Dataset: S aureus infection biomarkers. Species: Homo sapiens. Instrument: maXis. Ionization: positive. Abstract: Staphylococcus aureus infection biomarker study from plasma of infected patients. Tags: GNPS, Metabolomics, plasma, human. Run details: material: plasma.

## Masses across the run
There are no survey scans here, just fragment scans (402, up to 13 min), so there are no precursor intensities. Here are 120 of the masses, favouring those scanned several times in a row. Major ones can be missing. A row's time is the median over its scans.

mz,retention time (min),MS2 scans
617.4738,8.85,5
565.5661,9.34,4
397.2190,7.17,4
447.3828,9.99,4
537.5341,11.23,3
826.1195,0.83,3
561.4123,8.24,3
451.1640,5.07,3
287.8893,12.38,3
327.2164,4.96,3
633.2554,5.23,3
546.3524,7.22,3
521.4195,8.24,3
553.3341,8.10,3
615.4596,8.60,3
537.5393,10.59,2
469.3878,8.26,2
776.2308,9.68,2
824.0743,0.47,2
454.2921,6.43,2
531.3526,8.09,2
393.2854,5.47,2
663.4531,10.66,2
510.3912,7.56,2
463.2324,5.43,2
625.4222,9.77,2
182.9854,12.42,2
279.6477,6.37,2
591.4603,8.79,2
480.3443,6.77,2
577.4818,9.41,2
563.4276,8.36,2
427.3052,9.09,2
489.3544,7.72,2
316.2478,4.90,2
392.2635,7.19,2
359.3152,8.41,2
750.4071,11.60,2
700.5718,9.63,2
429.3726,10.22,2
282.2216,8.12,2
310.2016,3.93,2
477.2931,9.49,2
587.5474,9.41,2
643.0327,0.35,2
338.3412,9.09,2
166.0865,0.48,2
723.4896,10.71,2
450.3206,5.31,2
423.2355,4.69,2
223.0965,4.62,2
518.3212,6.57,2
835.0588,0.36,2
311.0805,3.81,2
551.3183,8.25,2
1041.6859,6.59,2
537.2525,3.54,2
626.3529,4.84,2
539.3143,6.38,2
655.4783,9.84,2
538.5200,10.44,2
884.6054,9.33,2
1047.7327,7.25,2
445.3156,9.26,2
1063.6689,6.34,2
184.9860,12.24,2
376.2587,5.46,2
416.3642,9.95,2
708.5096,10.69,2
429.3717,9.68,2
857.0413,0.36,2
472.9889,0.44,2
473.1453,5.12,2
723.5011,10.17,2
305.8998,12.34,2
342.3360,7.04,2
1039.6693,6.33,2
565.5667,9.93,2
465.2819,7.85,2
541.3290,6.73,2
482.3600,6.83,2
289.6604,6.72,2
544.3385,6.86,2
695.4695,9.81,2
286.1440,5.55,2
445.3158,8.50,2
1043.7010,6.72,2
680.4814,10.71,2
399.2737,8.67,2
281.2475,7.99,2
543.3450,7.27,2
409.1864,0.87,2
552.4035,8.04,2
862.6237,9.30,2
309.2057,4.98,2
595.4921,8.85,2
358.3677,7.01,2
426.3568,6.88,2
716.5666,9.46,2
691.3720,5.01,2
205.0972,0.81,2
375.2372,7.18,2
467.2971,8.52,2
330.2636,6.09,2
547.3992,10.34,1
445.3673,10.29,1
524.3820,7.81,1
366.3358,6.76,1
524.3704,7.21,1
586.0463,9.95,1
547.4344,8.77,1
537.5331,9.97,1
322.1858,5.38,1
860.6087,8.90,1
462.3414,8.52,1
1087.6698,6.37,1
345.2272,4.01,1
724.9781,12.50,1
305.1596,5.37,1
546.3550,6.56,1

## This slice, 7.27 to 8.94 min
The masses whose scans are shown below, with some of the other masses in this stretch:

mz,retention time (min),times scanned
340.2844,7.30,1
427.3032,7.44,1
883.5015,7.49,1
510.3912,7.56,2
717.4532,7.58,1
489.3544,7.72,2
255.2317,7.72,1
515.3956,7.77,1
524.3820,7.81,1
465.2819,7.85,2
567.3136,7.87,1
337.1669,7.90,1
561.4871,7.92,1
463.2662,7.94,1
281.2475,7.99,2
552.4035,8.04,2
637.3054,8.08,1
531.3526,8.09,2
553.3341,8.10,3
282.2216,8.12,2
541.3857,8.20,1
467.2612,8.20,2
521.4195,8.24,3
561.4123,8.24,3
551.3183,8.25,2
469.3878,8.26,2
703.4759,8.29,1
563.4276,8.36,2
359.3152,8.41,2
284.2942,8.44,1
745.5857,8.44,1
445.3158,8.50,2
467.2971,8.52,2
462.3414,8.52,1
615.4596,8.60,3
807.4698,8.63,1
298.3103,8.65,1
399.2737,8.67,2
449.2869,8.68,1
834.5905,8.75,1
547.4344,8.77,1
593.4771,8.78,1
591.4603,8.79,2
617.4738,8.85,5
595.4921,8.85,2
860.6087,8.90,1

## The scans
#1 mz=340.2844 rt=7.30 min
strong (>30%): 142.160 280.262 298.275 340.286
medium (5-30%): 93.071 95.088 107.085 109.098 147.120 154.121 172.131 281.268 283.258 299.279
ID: Tentative composition C20H38NO3+. The call may need more than this one scan.

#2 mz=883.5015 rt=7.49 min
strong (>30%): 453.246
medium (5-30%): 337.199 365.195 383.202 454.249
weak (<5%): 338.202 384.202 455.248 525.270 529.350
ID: Ion C44H76NaO16+, likely [2M+Na]+ of C22H38O8; structure open. Another ion of the same compound would help confirm this.
Assigned peaks:
453.246: C22H38NaO8+
383.202: C27H27O2+
337.199: C17H30NaO5+

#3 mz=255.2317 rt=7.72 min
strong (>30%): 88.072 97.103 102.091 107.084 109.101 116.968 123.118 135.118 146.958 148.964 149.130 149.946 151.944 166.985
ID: Tentative composition C16H31O2+. Much of the strong signal is not assigned to this ion.

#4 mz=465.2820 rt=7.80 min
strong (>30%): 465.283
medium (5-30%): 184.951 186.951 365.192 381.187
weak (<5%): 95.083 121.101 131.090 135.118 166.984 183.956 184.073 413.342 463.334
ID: By mass alone: 121.101 C9H13+. No formula scored well. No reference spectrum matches.

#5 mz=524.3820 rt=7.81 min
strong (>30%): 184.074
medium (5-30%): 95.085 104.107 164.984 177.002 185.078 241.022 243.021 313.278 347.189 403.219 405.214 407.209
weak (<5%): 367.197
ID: By mass alone: 104.107 C5H14NO+, 95.085 C7H11+. No formula scored well. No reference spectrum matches.

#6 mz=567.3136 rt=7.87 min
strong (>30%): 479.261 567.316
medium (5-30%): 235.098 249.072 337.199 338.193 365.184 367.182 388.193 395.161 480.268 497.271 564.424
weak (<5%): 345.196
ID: Tentative composition C28H48NaO10+.
Assigned peaks:
567.316: C28H48NaO10+ precursor
497.271: C24H42NaO9+ loss of C4H6O
480.268: C24H41NaO8+•
479.261: C24H40NaO8+ loss of C4H8O2
337.199: C17H30NaO5+
235.098: C13H15O4+

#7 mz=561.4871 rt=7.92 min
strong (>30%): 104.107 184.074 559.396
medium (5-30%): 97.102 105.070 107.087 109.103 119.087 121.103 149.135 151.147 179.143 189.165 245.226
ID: By mass alone: 105.070 C8H9+, 104.107 C5H14NO+. No formula scored well. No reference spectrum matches.

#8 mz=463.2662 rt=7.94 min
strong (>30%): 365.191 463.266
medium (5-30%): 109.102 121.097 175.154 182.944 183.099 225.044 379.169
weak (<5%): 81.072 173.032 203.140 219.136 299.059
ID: By mass alone: 121.097 C4H13N2O2+. No formula scored well. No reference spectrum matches.

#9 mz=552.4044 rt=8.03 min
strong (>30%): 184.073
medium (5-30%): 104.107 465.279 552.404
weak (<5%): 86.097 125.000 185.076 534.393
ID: [M+H]+ of LPC 20:0, C28H58NO7P (rule-based lipid annotation). Branching and the place of the chain on the backbone are not determined.
Assigned peaks:
552.404: C28H59NO7P+ precursor
534.393: C28H57NO6P+ loss of H2O
184.073: C5H15NO4P+
125.000: C2H6O4P+
104.107: C5H14NO+
86.097: C5H12N+

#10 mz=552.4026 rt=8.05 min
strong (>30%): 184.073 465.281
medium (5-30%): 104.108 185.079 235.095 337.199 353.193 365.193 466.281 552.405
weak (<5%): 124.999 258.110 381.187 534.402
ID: LPC 20:0, C28H58NO7P, [M+H]+; lysophosphatidylcholine by its class-specific fragments.
Assigned peaks:
552.405: C28H59NO7P+ precursor
258.110: C8H21NO6P+
184.073: C5H15NO4P+
124.999: C2H6O4P+

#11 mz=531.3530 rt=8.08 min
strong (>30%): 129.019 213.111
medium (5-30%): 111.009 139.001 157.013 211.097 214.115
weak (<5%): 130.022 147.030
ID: Tentative composition C28H51O9+. Another ion of the same compound would help confirm this.
Assigned peaks:
211.097: C11H15O4+
157.013: C6H5O5+
129.019: C5H5O4+
111.009: C5H3O3+

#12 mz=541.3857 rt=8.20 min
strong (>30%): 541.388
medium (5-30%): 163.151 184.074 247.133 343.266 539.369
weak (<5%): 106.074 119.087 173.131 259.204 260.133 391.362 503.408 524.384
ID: No formula scored well. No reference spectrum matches.

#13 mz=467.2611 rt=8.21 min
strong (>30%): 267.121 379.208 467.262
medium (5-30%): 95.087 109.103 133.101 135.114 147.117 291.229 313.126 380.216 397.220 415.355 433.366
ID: Tentative composition C23H40NaO8+.
Assigned peaks:
467.262: C23H40NaO8+ precursor
397.220: C19H34NaO7+ loss of C4H6O
379.208: C19H32NaO6+ loss of C4H8O2
313.126: C13H22NaO7+
291.229: C17H32NaO2+
267.121: C12H20NaO5+
147.117: C11H15+
133.101: C10H13+

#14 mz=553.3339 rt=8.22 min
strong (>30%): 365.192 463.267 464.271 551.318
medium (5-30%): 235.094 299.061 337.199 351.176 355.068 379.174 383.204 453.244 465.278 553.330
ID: The ion is C28H50NaO9+. This scan alone may not settle the call.

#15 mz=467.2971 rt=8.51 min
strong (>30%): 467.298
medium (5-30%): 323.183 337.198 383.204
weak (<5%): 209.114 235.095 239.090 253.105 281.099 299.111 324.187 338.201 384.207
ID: Ion C24H44NaO7+, likely [M+Na]+ of C24H44O7; structure open.
Chance of each structure for C24H44O7 [M+Na]+:
trihexyl 2-hydroxypropane-1,2,3-tricarboxylate, CCCCCCOC(=O)CC(O)(CC(=O)OCCCCCC)C(=O)OCCCCCC: 0.21
tris(3-methylpentyl) 2-hydroxypropane-1,2,3-tricarboxylate, CCC(C)CCOC(=O)CC(O)(CC(=O)OCCC(C)CC)C(=O)OCCC(C)CC: 0.06
tris(2-methylpentyl) 2-hydroxypropane-1,2,3-tricarboxylate, CCCC(C)COC(=O)CC(O)(CC(=O)OCC(C)CCC)C(=O)OCC(C)CCC: 0.05
CC(C)C(C)COC(=O)CC(O)(CC(=O)OCC(C)C(C)C)C(=O)OCC(C)C(C)C: 0.05
CCC(C)(C)COC(=O)CC(O)(CC(=O)OCC(C)(C)CC)C(=O)OCC(C)(C)CC: 0.04
none of these: 0.59
Assigned peaks:
467.298: C24H44NaO7+ precursor
383.204: C18H32NaO7+ loss of C6H12
337.198: C17H30NaO5+
323.183: C16H28NaO5+
299.111: C12H20NaO7+
239.090: C10H16NaO5+
235.095: C11H16NaO4+

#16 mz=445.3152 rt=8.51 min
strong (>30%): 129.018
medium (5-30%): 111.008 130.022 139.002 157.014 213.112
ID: Elutes with scan 15, and together they fit one molecule, C24H44O7, as [M+Na]+ there and [M+H]+ here. [M+H]+ of C24H44O7; a weak lead is trihexyl 2-hydroxypropane-1,2,3-tricarboxylate, CCCCCCOC(=O)CC(O)(CC(=O)OCCCCCC)C(=O)OCCCCCC or something close to it.
Chance of each structure for C24H44O7 [M+H]+:
trihexyl 2-hydroxypropane-1,2,3-tricarboxylate, CCCCCCOC(=O)CC(O)(CC(=O)OCCCCCC)C(=O)OCCCCCC: 0.48
CC(C)C(C)COC(=O)CC(O)(CC(=O)OCC(C)C(C)C)C(=O)OCC(C)C(C)C: 0.06
trihexan-2-yl 2-hydroxypropane-1,2,3-tricarboxylate, CCCCC(C)OC(=O)CC(O)(CC(=O)OC(C)CCCC)C(=O)OC(C)CCCC: 0.05
tris(2-methylpentyl) 2-hydroxypropane-1,2,3-tricarboxylate, CCCC(C)COC(=O)CC(O)(CC(=O)OCC(C)CCC)C(=O)OCC(C)CCC: 0.04
none of these: 0.37
Assigned peaks:
213.112: C11H17O4+
157.014: C6H5O5+
129.018: C5H5O4+
111.008: C5H3O3+

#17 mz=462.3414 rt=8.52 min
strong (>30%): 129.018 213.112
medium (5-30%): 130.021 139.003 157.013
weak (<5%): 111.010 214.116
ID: Elutes with scan 16, and together they fit one molecule, C24H44O7, as [M+H]+ there and [M+NH4]+ here. That would make the ion C24H48NO7+.
Chance of each structure for C24H44O7 [M+NH4]+:
trihexyl 2-hydroxypropane-1,2,3-tricarboxylate, CCCCCCOC(=O)CC(O)(CC(=O)OCCCCCC)C(=O)OCCCCCC: 0.44
tris(4-methylpentyl) 2-hydroxypropane-1,2,3-tricarboxylate, CC(C)CCCOC(=O)CC(O)(CC(=O)OCCCC(C)C)C(=O)OCCCC(C)C: 0.07
tris(3-methylpentyl) 2-hydroxypropane-1,2,3-tricarboxylate, CCC(C)CCOC(=O)CC(O)(CC(=O)OCCC(C)CC)C(=O)OCCC(C)CC: 0.05
CC(C)CC(C)OC(=O)CC(O)(CC(=O)OC(C)CC(C)C)C(=O)OC(C)CC(C)C: 0.04
tris(2-methylpentyl) 2-hydroxypropane-1,2,3-tricarboxylate, CCCC(C)COC(=O)CC(O)(CC(=O)OCC(C)CCC)C(=O)OCC(C)CCC: 0.04
none of these: 0.36
Assigned peaks:
213.112: C11H17O4+
157.013: C6H5O5+
129.018: C5H5O4+

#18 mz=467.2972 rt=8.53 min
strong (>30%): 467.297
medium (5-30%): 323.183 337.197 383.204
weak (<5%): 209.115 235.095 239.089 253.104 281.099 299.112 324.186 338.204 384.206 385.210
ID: Appears at about the same time as scan 16, and the two masses fit one molecule, C24H44O7, as [M+H]+ there and [M+Na]+ here. So this ion is probably C24H44NaO7+.
Chance of each structure for C24H44O7 [M+Na]+:
trihexyl 2-hydroxypropane-1,2,3-tricarboxylate, CCCCCCOC(=O)CC(O)(CC(=O)OCCCCCC)C(=O)OCCCCCC: 0.21
tris(3-methylpentyl) 2-hydroxypropane-1,2,3-tricarboxylate, CCC(C)CCOC(=O)CC(O)(CC(=O)OCCC(C)CC)C(=O)OCCC(C)CC: 0.06
tris(2-methylpentyl) 2-hydroxypropane-1,2,3-tricarboxylate, CCCC(C)COC(=O)CC(O)(CC(=O)OCC(C)CCC)C(=O)OCC(C)CCC: 0.05
CC(C)C(C)COC(=O)CC(O)(CC(=O)OCC(C)C(C)C)C(=O)OCC(C)C(C)C: 0.05
CCC(C)(C)COC(=O)CC(O)(CC(=O)OCC(C)(C)CC)C(=O)OCC(C)(C)CC: 0.04
none of these: 0.59
Assigned peaks:
467.297: C24H44NaO7+ precursor
383.204: C18H32NaO7+ loss of C6H12
323.183: C16H28NaO5+
299.112: C12H20NaO7+
235.095: C11H16NaO4+
209.115: C10H18NaO3+

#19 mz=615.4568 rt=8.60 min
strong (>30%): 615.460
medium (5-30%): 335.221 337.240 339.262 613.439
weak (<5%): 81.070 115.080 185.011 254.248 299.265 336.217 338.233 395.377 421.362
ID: Tentative composition C36H64NaO6+. This scan alone may not settle the call.

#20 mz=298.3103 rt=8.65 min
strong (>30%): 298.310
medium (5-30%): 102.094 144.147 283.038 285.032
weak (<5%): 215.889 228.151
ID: Tentative composition C19H40NO+.

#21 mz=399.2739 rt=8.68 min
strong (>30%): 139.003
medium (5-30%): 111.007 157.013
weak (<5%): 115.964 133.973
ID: Ion C22H39O6+, likely [M+H]+ of C22H38O6; structure open.
Assigned peaks:
157.013: C6H5O5+
111.007: C5H3O3+

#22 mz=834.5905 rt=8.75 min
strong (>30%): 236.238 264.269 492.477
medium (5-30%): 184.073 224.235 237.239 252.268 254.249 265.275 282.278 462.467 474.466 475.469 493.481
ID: Ion C44H84NO13+, likely [M+H]+ of C44H83NO13; structure open.
Assigned peaks:
492.477: C32H62NO2+
462.467: C31H60NO+
264.269: C18H34N+
252.268: C17H34N+
236.238: C16H30N+

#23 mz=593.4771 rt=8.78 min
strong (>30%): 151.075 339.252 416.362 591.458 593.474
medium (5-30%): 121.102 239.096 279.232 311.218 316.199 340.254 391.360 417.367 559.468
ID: By mass alone: 121.102 C9H13+. No formula scored well. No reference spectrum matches.

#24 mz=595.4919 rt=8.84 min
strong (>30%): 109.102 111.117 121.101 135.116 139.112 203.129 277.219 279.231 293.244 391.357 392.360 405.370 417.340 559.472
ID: Tentative composition C36H67O6+.
Chance of each structure for C36H66O6 [M+H]+:
13,24-dioxohexatriacontanedioic acid, O=C(O)CCCCCCCCCCCC(=O)CCCCCCCCCCC(=O)CCCCCCCCCCCC(=O)O: 0.04
CCCCCCC(O)CC=CCCCCCCC(C(=O)O)C(=CCCCCCCCCO)CCCCCCCC(=O)O: 0.03
none of these: 0.93
Assigned peaks:
559.472: C36H63O4+ loss of 2 H2O
391.357: C26H47O2+
203.129: C10H19O4+
139.112: C9H15O+
135.116: C10H15+
121.101: C9H13+
111.117: C8H15+
109.102: C8H13+

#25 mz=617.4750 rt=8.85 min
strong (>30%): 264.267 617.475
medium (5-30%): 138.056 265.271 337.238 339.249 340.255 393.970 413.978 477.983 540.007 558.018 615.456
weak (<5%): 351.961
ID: Tentative composition C36H66NaO6+. This scan alone may not settle the call.

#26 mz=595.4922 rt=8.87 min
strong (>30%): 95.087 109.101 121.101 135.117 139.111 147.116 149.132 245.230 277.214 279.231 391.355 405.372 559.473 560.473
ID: Tentative composition C36H67O6+.
Chance of each structure for C36H66O6 [M+H]+:
13,24-dioxohexatriacontanedioic acid, O=C(O)CCCCCCCCCCCC(=O)CCCCCCCCCCC(=O)CCCCCCCCCCCC(=O)O: 0.04
CCCCCCC(O)CC=CCCCCCCC(C(=O)O)C(=CCCCCCCCCO)CCCCCCCC(=O)O: 0.03
none of these: 0.93
Assigned peaks:
559.473: C36H63O4+ loss of 2 H2O
405.372: C27H49O2+
139.111: C9H15O+
135.117: C10H15+
121.101: C9H13+
109.101: C8H13+
95.087: C7H11+

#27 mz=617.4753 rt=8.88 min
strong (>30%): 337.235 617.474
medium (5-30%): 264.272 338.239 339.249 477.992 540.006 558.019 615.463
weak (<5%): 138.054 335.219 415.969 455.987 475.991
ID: Tentative composition C36H66NaO6+. This scan alone may not settle the call.

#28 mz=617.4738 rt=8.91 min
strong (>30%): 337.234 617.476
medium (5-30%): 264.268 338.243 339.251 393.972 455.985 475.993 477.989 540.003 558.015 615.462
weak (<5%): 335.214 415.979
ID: Tentative composition C36H66NaO6+. This scan alone may not settle the call.

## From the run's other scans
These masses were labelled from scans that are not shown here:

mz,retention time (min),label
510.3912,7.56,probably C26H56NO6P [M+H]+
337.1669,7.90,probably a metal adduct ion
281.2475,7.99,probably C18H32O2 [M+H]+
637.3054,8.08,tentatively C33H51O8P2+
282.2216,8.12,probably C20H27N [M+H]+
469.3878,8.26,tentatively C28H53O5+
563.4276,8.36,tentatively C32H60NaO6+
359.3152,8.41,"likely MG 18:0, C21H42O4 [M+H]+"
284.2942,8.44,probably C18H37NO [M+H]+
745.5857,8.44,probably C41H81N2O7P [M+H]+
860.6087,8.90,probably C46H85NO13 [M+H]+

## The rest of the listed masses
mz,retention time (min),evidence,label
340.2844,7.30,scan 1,tentatively C20H38NO3+
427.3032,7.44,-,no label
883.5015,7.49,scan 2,probably C22H38O8 [2M+Na]+
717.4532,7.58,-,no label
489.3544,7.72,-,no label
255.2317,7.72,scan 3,tentatively C16H31O2+ (the spectrum may be mixed)
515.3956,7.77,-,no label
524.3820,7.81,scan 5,no label
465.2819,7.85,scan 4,no label
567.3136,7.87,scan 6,tentatively C28H48NaO10+
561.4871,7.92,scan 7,no label
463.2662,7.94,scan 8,no label
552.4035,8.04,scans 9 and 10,"LPC 20:0, C28H58NO7P [M+H]+"
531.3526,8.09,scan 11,tentatively C28H51O9+
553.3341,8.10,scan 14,probably C28H50NaO9+
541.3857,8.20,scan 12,no label
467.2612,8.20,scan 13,tentatively C23H40NaO8+
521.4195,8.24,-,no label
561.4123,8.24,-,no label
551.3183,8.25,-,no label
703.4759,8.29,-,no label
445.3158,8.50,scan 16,"tentatively trihexyl 2-hydroxypropane-1,2,3-tricarboxylate or an isomer, C24H44O7 [M+H]+"
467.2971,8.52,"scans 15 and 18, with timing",probably [M+Na]+ of the molecule that gives 445.3158 (C24H44O7)
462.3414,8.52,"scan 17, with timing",probably [M+NH4]+ of the molecule that gives 445.3158 (C24H44O7)
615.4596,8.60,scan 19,tentatively C36H64NaO6+
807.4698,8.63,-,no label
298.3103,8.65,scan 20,tentatively C19H40NO+
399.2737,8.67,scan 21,probably C22H38O6 [M+H]+
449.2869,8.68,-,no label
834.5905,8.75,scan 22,probably C44H83NO13 [M+H]+
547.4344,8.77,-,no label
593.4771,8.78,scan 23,no label
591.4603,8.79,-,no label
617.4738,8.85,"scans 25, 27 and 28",tentatively C36H66NaO6+
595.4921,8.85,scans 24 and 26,tentatively C36H67O6+

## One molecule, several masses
- At 8.50 min, 3 masses probably come from one molecule, tentatively trihexyl 2-hydroxypropane-1,2,3-tricarboxylate or an isomer (C24H44O7): 445.3158 [M+H]+, 467.2971 [M+Na]+ and 462.3414 [M+NH4]+.